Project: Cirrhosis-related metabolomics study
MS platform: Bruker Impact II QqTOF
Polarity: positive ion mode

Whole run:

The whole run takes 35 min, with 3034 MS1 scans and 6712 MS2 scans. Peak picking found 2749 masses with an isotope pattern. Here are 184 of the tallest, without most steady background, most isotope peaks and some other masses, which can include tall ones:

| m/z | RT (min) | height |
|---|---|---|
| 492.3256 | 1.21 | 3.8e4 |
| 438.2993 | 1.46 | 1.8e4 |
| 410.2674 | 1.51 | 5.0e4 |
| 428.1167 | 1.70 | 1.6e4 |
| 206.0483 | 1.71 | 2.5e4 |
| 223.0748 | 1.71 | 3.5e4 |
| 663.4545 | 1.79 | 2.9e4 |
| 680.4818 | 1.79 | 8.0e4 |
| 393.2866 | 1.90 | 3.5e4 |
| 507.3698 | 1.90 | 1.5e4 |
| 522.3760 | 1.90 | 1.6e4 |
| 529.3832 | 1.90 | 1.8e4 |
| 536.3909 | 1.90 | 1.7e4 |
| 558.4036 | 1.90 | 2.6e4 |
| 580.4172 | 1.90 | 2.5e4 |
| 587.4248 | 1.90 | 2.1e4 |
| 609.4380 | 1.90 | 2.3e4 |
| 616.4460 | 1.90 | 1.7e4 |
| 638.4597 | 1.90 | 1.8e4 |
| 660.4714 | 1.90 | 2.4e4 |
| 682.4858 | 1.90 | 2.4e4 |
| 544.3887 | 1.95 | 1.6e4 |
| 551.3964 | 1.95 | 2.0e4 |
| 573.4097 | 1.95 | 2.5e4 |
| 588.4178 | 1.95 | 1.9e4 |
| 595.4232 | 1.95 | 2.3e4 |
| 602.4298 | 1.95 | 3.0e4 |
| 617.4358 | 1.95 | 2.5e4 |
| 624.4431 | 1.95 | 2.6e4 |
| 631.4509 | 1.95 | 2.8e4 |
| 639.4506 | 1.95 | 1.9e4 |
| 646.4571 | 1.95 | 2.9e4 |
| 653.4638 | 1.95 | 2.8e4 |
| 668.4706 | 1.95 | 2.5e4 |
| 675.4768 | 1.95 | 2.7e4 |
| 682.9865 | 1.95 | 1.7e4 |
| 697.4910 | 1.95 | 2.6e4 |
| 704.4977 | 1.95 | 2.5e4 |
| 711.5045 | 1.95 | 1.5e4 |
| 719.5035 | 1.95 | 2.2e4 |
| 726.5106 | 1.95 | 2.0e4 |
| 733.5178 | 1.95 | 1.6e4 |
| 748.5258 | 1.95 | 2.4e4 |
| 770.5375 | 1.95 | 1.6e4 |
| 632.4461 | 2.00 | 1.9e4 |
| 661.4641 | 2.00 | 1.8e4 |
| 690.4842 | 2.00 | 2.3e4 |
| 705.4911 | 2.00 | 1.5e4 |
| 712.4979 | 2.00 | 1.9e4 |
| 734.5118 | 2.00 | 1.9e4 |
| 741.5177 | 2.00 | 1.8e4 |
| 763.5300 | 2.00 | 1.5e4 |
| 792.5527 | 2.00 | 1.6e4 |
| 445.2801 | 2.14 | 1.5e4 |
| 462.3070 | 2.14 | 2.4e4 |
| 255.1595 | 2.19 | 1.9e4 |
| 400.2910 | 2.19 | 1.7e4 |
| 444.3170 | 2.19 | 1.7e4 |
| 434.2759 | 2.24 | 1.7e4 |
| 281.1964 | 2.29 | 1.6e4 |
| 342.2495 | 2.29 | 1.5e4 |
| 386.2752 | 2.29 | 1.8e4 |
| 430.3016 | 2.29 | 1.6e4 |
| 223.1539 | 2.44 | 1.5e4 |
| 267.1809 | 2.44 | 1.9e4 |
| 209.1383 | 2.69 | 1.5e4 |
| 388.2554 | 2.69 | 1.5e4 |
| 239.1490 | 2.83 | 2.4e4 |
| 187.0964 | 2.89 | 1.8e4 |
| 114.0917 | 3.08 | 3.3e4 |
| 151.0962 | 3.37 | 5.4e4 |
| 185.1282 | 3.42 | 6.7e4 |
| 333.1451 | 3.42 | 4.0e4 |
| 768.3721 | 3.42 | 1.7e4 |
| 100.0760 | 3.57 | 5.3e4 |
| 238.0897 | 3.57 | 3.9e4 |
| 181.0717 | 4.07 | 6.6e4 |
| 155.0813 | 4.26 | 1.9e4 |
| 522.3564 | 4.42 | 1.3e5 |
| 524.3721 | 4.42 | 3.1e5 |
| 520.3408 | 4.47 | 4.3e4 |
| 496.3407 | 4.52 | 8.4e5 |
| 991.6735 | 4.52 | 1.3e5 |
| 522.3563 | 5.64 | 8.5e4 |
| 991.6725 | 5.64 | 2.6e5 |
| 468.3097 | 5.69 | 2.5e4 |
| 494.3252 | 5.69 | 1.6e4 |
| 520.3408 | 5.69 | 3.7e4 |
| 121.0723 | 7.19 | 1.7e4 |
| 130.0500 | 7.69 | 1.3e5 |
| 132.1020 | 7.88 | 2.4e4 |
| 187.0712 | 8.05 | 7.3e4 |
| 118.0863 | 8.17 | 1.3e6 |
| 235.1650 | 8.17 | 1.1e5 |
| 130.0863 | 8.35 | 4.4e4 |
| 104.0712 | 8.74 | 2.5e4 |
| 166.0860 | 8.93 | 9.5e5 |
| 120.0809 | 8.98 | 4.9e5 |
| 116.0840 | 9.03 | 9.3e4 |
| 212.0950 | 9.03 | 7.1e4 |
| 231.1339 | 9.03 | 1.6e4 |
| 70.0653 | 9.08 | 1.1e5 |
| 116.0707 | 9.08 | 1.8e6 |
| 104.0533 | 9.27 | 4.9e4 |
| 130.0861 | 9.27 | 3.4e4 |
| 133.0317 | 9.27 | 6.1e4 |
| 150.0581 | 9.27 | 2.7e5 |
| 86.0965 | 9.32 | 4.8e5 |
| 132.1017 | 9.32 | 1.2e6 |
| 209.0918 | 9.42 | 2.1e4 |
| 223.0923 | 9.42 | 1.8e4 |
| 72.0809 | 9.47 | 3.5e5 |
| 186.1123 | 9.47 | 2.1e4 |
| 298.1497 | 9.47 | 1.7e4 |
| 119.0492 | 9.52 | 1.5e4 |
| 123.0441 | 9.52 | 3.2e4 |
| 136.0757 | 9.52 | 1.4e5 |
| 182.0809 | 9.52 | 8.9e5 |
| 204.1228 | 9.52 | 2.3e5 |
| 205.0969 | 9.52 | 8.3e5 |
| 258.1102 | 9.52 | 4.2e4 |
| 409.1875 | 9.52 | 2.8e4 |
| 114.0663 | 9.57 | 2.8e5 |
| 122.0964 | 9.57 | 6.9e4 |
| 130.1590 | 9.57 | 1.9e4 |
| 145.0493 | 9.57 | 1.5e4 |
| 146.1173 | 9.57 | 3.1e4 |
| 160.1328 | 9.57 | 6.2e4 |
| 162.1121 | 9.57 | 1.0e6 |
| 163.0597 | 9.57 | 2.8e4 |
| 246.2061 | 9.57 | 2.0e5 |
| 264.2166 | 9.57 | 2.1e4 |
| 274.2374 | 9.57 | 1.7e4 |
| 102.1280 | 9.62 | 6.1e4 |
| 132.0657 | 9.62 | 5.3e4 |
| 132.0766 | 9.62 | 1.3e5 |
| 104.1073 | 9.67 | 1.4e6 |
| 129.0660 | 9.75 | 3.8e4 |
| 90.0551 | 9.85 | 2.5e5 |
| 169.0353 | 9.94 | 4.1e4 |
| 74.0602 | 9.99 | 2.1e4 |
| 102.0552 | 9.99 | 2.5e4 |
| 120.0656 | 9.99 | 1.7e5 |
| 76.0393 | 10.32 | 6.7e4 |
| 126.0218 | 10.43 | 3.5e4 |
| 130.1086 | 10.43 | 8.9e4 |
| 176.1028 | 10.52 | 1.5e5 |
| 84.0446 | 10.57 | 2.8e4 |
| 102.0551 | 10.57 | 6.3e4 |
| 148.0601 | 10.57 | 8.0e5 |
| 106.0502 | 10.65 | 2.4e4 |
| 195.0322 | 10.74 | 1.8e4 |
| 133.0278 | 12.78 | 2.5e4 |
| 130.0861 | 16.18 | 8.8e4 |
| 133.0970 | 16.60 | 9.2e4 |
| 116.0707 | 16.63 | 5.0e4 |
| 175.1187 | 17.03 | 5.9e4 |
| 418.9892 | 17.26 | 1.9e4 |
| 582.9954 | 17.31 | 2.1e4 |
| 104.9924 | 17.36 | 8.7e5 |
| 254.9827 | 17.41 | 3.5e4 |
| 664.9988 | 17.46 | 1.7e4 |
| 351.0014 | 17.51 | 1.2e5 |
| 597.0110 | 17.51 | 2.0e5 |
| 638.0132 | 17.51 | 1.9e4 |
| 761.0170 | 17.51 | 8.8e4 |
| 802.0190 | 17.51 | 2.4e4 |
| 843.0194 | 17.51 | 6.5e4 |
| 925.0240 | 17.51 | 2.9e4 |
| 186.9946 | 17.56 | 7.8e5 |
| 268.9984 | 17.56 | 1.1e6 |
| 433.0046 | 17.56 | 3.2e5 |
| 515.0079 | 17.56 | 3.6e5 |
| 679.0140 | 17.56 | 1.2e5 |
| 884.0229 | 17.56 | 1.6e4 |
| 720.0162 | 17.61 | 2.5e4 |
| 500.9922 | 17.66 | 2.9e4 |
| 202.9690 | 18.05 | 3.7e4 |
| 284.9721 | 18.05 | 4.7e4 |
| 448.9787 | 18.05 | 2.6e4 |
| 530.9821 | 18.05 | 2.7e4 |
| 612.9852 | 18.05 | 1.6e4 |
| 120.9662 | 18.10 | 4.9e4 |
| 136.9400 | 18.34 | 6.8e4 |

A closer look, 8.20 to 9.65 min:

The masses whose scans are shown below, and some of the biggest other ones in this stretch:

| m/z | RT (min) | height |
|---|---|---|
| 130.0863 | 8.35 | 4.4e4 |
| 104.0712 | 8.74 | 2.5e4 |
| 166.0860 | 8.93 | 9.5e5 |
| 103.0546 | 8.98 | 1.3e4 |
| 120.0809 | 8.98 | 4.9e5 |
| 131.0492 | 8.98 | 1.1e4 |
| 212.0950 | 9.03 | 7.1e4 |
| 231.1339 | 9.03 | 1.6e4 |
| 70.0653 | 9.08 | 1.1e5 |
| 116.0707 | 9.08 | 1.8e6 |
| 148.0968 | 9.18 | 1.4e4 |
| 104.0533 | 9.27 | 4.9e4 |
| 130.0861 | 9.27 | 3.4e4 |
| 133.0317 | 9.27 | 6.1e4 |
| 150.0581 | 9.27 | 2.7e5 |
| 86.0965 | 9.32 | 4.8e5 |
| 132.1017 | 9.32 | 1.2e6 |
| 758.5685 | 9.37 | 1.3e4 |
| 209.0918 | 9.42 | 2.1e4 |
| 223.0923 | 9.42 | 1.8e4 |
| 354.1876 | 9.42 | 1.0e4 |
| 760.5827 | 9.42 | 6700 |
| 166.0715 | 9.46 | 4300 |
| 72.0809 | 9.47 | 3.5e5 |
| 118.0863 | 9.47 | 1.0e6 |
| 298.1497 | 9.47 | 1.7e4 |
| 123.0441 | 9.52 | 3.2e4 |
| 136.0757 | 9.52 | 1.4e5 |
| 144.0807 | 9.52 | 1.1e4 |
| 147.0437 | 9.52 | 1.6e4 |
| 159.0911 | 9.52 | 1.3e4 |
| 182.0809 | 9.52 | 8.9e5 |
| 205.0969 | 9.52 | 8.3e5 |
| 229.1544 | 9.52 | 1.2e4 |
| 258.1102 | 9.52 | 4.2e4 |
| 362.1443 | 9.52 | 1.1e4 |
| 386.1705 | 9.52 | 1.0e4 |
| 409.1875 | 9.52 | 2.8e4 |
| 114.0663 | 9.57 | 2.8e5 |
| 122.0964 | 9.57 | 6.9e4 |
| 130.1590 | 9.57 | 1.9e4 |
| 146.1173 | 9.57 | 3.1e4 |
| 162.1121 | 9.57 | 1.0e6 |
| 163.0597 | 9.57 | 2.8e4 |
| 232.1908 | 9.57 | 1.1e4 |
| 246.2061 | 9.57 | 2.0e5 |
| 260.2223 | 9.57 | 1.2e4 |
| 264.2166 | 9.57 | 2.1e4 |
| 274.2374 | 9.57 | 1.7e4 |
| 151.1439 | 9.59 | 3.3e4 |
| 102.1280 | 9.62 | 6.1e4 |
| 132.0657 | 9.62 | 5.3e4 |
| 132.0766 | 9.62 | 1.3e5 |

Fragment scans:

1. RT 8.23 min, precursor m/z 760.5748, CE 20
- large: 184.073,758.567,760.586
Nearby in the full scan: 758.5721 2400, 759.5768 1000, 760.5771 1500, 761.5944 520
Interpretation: Probably PC 34:2, C42H80NO8P, as [M+H]+. The selected precursor is its M+2 isotope peak. (p = 0.72)

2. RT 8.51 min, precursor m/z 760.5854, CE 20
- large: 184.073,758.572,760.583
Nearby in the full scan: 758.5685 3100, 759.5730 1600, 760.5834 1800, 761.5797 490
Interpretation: Probably PC 34:1, C42H82NO8P, as [M+H]+. (p = 0.89).
Annotated peaks:
  184.073: C5H15NO4P+
  760.583: C42H83NO8P+ precursor

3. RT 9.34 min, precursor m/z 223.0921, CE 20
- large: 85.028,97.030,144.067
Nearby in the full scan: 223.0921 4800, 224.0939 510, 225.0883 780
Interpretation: Best ion formula, uncertain: C7H15N2O6+. (p = 0.55). Class: Organooxygen compounds.
Annotated peaks:
  85.028: C4H5O2+
  97.030: C5H5O2+
  144.067: C6H10NO3+ (CH5NO3 lost)
Chance of each structure for C7H14N2O6 [M+H]+:
  NC(=O)NC1OC(CO)C(O)C(O)C1O: 33%
  something else: 67%

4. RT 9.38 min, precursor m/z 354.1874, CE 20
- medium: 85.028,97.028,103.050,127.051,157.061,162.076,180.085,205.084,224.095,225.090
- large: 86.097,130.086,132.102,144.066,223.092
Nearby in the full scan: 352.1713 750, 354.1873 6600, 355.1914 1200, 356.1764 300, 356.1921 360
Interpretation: Candidate ion formulas, none certain: C13H28N3O8+ 0.16. Small ions: 86.097 C5H12N+.

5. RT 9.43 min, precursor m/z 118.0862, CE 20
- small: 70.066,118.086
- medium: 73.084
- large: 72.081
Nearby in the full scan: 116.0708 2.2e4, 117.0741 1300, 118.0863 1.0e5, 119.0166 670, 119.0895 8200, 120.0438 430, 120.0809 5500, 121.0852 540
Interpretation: Composition C5H12NO2+; not identified further. (p = 0.99). Class: Carboxylic acids and derivatives.
Annotated peaks:
  72.081: C4H10N+ (CH2O2 lost)
  118.086: C5H12NO2+ precursor

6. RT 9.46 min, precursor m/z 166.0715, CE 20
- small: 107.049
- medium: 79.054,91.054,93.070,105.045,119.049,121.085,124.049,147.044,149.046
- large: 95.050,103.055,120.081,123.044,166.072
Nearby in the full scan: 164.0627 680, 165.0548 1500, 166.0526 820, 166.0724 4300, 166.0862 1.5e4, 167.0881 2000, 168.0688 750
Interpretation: Composition C6H8N5O+; not identified further. This scan alone may not settle the call. Much of the strong signal is not assigned to this ion. The spectrum may be mixed.

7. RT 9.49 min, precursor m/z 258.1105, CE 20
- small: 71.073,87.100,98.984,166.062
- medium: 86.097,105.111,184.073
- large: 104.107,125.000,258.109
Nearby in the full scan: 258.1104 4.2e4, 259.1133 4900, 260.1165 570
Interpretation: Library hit: Glycero-3-phosphocholine; C8H20NO6P; [M+H]+; C[N+](C)(C)CCOP(=O)([O-])OCC(O)CO. Compound class: Lipids and lipid-like molecules / Glycerophospholipids.
Annotated peaks:
  86.097: C5H12N+
  98.984: H4O4P+
  104.107: C5H14NO+
  125.000: C2H6O4P+
  166.062: C5H13NO3P+ (C3H8O3 lost)
  184.073: C5H15NO4P+ (C3H6O2 lost)
  258.109: C8H21NO6P+ precursor

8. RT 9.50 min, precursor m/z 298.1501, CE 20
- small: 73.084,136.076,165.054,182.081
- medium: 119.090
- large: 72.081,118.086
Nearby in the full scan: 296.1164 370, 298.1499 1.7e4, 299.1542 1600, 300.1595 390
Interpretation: Candidate ion formulas, none certain: C11H24NO8+ 0.65; C15H24NO3S+ 0.18. Top candidate: [M+H]+ of C11H23NO8. If C11H24NO8+: peaks explained: 118.086 C5H12NO2+, 72.081 C4H10N+. Neutral losses: C6H12O6 to 118.086.

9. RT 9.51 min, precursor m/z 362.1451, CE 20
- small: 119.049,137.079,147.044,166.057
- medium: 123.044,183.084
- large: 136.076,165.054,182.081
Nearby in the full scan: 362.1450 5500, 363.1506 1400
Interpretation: Neutral losses: C6H12O6 to 182.081.

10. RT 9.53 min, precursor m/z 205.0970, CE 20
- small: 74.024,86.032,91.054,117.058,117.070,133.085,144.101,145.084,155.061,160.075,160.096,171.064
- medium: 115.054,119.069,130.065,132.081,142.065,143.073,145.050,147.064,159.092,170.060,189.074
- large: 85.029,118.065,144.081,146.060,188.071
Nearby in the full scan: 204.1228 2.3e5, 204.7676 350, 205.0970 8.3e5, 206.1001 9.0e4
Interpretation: Composition C11H13N2O2+; not identified further. (p = 1.00). Class: Indoles and derivatives.
Annotated peaks:
  85.029: C4H5O2+
  115.054: C9H7+ (C2H6N2O2 lost)
  117.070: C9H9+ (C2H4N2O2 lost)
  118.065: C8H8N+ (C3H5NO2 lost)
  130.065: C9H8N+ (C2H5NO2 lost)
  132.081: C9H10N+ (C2H3NO2 lost)
  142.065: C10H8N+ (CH5NO2 lost)
  144.081: C10H10N+ (CH3NO2 lost)
  146.060: C9H8NO+ (C2H5NO lost)
  159.092: C10H11N2+ (CH2O2 lost)
  170.060: C11H8NO+ (H2O + NH3 lost)
  188.071: C11H10NO2+ (NH3 lost)

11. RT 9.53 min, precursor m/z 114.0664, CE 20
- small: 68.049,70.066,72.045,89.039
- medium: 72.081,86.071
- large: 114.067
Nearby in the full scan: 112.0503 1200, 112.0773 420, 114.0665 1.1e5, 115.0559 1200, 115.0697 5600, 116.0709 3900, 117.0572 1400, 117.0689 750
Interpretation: Ion C4H8N3O+, likely [M+H]+ of C4H7N3O; structure open. (p = 0.99).
Annotated peaks:
  72.045: C3H6NO+ (CH2N2 lost)
  86.071: C3H8N3+ (CO lost)
  114.067: C4H8N3O+ precursor
Chance of each structure:
  Creatinine, CN1CC(=O)NC1=N as [M+H]+: 11%
  Creatine, CN(CC(=O)O)C(=N)N as [M+H-H2O]+: 3%
  something else: 86%

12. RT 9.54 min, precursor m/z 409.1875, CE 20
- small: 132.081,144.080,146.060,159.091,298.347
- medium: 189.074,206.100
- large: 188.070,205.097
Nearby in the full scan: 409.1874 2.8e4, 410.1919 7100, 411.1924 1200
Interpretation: Composition C22H25N4O4+; not identified further. (p = 0.99). Class: Indoles and derivatives.
Annotated peaks:
  146.060: C9H8NO+
  188.070: C11H10NO2+
  205.097: C11H13N2O2+

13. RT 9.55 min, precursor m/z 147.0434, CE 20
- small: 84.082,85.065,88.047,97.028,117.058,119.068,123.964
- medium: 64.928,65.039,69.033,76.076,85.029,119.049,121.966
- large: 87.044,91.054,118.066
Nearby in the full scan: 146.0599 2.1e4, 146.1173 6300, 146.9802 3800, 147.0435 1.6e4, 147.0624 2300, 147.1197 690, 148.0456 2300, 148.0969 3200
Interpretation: Composition C9H7O2+; not identified further. May be an in-source fragment.

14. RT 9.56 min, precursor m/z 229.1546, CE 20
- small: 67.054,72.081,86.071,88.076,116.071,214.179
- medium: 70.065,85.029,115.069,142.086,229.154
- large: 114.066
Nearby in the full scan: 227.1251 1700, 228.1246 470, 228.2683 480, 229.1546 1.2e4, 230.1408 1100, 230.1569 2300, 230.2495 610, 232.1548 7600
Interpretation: Candidate ion formulas, none certain: C11H21N2O3+ 0.73. Top candidate: [M+H]+ of C11H20N2O3. If C11H21N2O3+: peaks explained: 142.086 C7H12NO2+, 85.029 C4H5O2+, 70.065 C4H8N+.

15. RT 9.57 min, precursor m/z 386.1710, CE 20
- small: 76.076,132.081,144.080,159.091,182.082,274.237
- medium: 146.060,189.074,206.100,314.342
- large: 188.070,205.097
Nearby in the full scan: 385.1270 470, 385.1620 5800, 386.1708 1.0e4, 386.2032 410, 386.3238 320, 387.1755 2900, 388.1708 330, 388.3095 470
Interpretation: [M+NH4]+ of C20H20N2O5, probably O=C(O)C(Cc1ccc(O)cc1)NC(Cc1c[nH]c2ccccc12)C(=O)O. (p = 0.76).
Annotated peaks:
  146.060: C9H8NO+
  188.070: C11H10NO2+
  205.097: C11H13N2O2+
Chance of each structure for C20H20N2O5 [M+NH4]+:
  O=C(O)C(Cc1ccc(O)cc1)NC(Cc1c[nH]c2ccccc12)C(=O)O: 76%
  something else: 24%

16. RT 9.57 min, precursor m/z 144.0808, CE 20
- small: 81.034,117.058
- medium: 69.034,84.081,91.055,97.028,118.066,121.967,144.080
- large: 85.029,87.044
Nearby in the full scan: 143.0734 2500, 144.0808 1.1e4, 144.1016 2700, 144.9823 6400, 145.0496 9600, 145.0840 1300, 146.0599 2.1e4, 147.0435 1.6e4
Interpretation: Appears at about the same time as scan 10, whose fragments include this mass, so it may be a piece formed before the scan. Going by this scan only: Best ion formula, uncertain: C10H10N+. This scan alone may not settle the call. Much of the strong signal is not assigned to this ion.

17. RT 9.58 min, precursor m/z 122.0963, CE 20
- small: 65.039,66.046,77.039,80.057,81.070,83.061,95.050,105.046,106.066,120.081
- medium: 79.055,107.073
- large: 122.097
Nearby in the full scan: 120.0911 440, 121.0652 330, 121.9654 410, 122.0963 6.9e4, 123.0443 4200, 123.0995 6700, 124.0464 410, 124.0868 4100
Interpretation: Ion C8H12N+, likely [M+H]+ of C8H11N; structure open. (p = 0.87).
Annotated peaks:
  65.039: C5H5+ (C3H7N lost)
  77.039: C6H5+ (C2H7N lost)
  79.055: C6H7+ (C2H5N lost)
  81.070: C6H9+ (C2H3N lost)
  106.066: C7H8N+ (CH4 lost)
  122.097: C8H12N+ precursor
Chance of each structure for C8H11N [M+H]+:
  2,4,6-Trimethylpyridine, Cc1cc(C)nc(C)c1: 21%
  3,5-Xylidine, Cc1cc(C)cc(N)c1: 4%
  2,3-Xylidine, Cc1cccc(N)c1C: 3%
  2,4-Dimethylaniline, Cc1ccc(N)c(C)c1: 3%
  something else: 69%

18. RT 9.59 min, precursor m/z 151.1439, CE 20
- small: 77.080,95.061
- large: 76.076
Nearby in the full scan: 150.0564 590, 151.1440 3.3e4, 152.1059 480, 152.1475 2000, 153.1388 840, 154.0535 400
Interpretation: Composition C6H19N2O2+; not identified further. (p = 0.98).
Annotated peaks:
  76.076: C3H10NO+ (C3H9NO lost)

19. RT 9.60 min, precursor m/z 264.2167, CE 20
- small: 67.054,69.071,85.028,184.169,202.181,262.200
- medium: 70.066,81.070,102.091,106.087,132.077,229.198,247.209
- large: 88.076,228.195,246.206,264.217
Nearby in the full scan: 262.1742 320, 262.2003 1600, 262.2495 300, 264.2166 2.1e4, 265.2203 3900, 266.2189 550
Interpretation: Best ion formula, uncertain: C13H30NO4+. (p = 0.59).
Annotated peaks:
  67.054: C5H7+
  70.066: C4H8N+
  81.070: C6H9+
  88.076: C4H10NO+
  102.091: C5H12NO+
  106.087: C4H12NO2+
  228.195: C13H26NO2+ (2 H2O lost)
  246.206: C13H28NO3+ (H2O lost)
  264.217: C13H30NO4+ precursor

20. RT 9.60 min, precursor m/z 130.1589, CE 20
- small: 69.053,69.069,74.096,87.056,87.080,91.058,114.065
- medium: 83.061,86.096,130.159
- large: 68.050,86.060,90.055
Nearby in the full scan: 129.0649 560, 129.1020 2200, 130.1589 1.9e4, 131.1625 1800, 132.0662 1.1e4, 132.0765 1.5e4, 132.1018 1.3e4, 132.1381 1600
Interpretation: Best ion formula, uncertain: C8H20N+. Much of the strong signal is not assigned to this ion.

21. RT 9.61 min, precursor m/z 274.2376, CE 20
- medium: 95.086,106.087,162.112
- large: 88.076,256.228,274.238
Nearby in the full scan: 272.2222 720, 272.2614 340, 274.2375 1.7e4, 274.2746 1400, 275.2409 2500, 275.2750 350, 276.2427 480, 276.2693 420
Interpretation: Ion C15H32NO3+, likely [M+H]+ of C15H31NO3; structure open. (p = 0.86). Class: Fatty Acyls.
Annotated peaks:
  88.076: C4H10NO+
  95.086: C7H11+
  106.087: C4H12NO2+
  162.112: C7H16NO3+
  256.228: C15H30NO2+ (H2O lost)
  274.238: C15H32NO3+ precursor
Chance of each structure for C15H31NO3 [M+H]+:
  N,N-bis(2-hydroxyethyl)undecanamide, CCCCCCCCCCC(=O)N(CCO)CCO: 36%
  something else: 64%

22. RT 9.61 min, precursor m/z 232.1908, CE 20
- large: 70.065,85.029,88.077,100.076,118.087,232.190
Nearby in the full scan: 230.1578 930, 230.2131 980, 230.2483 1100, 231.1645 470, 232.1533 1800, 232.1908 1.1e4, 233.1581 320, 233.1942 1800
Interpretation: Composition C12H26NO3+; not identified further. (p = 0.93).
Annotated peaks:
  70.065: C4H8N+
  85.029: C4H5O2+
  88.077: C4H10NO+
  100.076: C5H10NO+
  118.087: C5H12NO2+
  232.190: C12H26NO3+ precursor

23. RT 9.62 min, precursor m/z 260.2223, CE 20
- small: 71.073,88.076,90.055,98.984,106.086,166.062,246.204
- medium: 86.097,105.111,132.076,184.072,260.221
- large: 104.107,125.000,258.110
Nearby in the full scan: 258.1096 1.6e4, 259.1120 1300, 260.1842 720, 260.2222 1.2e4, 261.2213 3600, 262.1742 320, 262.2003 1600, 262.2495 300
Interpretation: Best ion formula, uncertain: C14H30NO3+. This spectrum alone may not be enough to confirm it. (p = 0.67).
Annotated peaks:
  86.097: C5H12N+
  104.107: C5H14NO+
  260.221: C14H30NO3+ precursor
Chance of each structure for C14H29NO3 [M+H]+:
  N,N-bis(2-hydroxyethyl)decanamide, CCCCCCCCCC(=O)N(CCO)CCO: 48%
  something else: 52%

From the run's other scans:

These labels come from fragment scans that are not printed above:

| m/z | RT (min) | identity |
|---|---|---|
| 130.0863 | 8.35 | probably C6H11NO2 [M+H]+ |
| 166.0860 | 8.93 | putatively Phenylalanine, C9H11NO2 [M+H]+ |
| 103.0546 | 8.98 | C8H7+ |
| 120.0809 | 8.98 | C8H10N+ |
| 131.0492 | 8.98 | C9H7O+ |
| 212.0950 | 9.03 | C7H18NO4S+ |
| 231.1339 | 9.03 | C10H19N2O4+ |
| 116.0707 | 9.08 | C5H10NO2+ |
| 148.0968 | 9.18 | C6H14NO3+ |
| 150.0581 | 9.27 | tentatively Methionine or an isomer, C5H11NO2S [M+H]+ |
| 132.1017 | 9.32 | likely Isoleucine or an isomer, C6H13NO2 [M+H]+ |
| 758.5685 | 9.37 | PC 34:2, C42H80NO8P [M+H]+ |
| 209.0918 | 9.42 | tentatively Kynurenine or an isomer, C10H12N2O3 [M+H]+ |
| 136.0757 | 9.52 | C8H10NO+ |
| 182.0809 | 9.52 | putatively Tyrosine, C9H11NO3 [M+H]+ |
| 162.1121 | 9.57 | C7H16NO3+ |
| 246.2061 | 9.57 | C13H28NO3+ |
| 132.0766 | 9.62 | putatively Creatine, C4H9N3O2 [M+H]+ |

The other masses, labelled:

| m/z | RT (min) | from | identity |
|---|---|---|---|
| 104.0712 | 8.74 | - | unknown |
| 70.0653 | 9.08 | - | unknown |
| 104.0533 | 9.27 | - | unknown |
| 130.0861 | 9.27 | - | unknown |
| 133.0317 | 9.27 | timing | probably [M+H-NH3]+ of the molecule that gives 150.0581 (tentatively Methionine or an isomer) |
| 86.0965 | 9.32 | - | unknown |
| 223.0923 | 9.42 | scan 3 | tentatively C7H15N2O6+ |
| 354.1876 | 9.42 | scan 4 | unknown |
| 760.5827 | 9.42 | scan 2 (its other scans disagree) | likely PC 34:1, C42H82NO8P [M+H]+ |
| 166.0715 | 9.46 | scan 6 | probably C6H8N5O+ (the spectrum may be mixed) |
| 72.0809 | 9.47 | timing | probably an in-source fragment of the molecule that gives 118.0863 (C5H12NO2+) |
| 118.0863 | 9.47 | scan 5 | C5H12NO2+ |
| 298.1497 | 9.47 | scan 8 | unknown |
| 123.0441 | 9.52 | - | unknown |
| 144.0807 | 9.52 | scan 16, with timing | C10H10N+, probably an in-source fragment of the molecule that gives 205.0969 (C11H13N2O2+) |
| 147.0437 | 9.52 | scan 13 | probably C9H7O2+ |
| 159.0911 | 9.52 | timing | probably an in-source fragment of the molecule that gives 205.0969 (C11H13N2O2+) |
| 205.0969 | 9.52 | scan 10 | C11H13N2O2+ |
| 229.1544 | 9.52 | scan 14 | unknown |
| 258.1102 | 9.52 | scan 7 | putatively Glycero-3-phosphocholine, C8H20NO6P [M+H]+ |
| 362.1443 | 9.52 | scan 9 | unknown |
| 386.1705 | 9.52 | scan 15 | likely O=C(O)C(Cc1ccc(O)cc1)NC(Cc1c[nH]c2ccccc12)C(=O)O, C20H20N2O5 [M+NH4]+ |
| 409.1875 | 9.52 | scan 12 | C22H25N4O4+ |
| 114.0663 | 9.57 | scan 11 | probably C4H7N3O [M+H]+ |
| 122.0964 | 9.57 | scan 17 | probably C8H11N [M+H]+ |
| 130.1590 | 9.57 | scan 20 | tentatively C8H20N+ (the spectrum may be mixed) |
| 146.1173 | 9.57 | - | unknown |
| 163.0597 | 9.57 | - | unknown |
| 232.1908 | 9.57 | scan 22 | C12H26NO3+ |
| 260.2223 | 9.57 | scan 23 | tentatively C14H30NO3+ |
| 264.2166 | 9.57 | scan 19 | tentatively C13H30NO4+ |
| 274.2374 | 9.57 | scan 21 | probably C15H31NO3 [M+H]+ |
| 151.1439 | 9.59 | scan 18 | C6H19N2O2+ |
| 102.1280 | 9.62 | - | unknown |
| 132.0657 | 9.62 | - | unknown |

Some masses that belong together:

- At 9.27 min, 2 masses probably come from one molecule, tentatively Methionine or an isomer (C5H11NO2S): 150.0581 [M+H]+ and 133.0317 [M+H-NH3]+.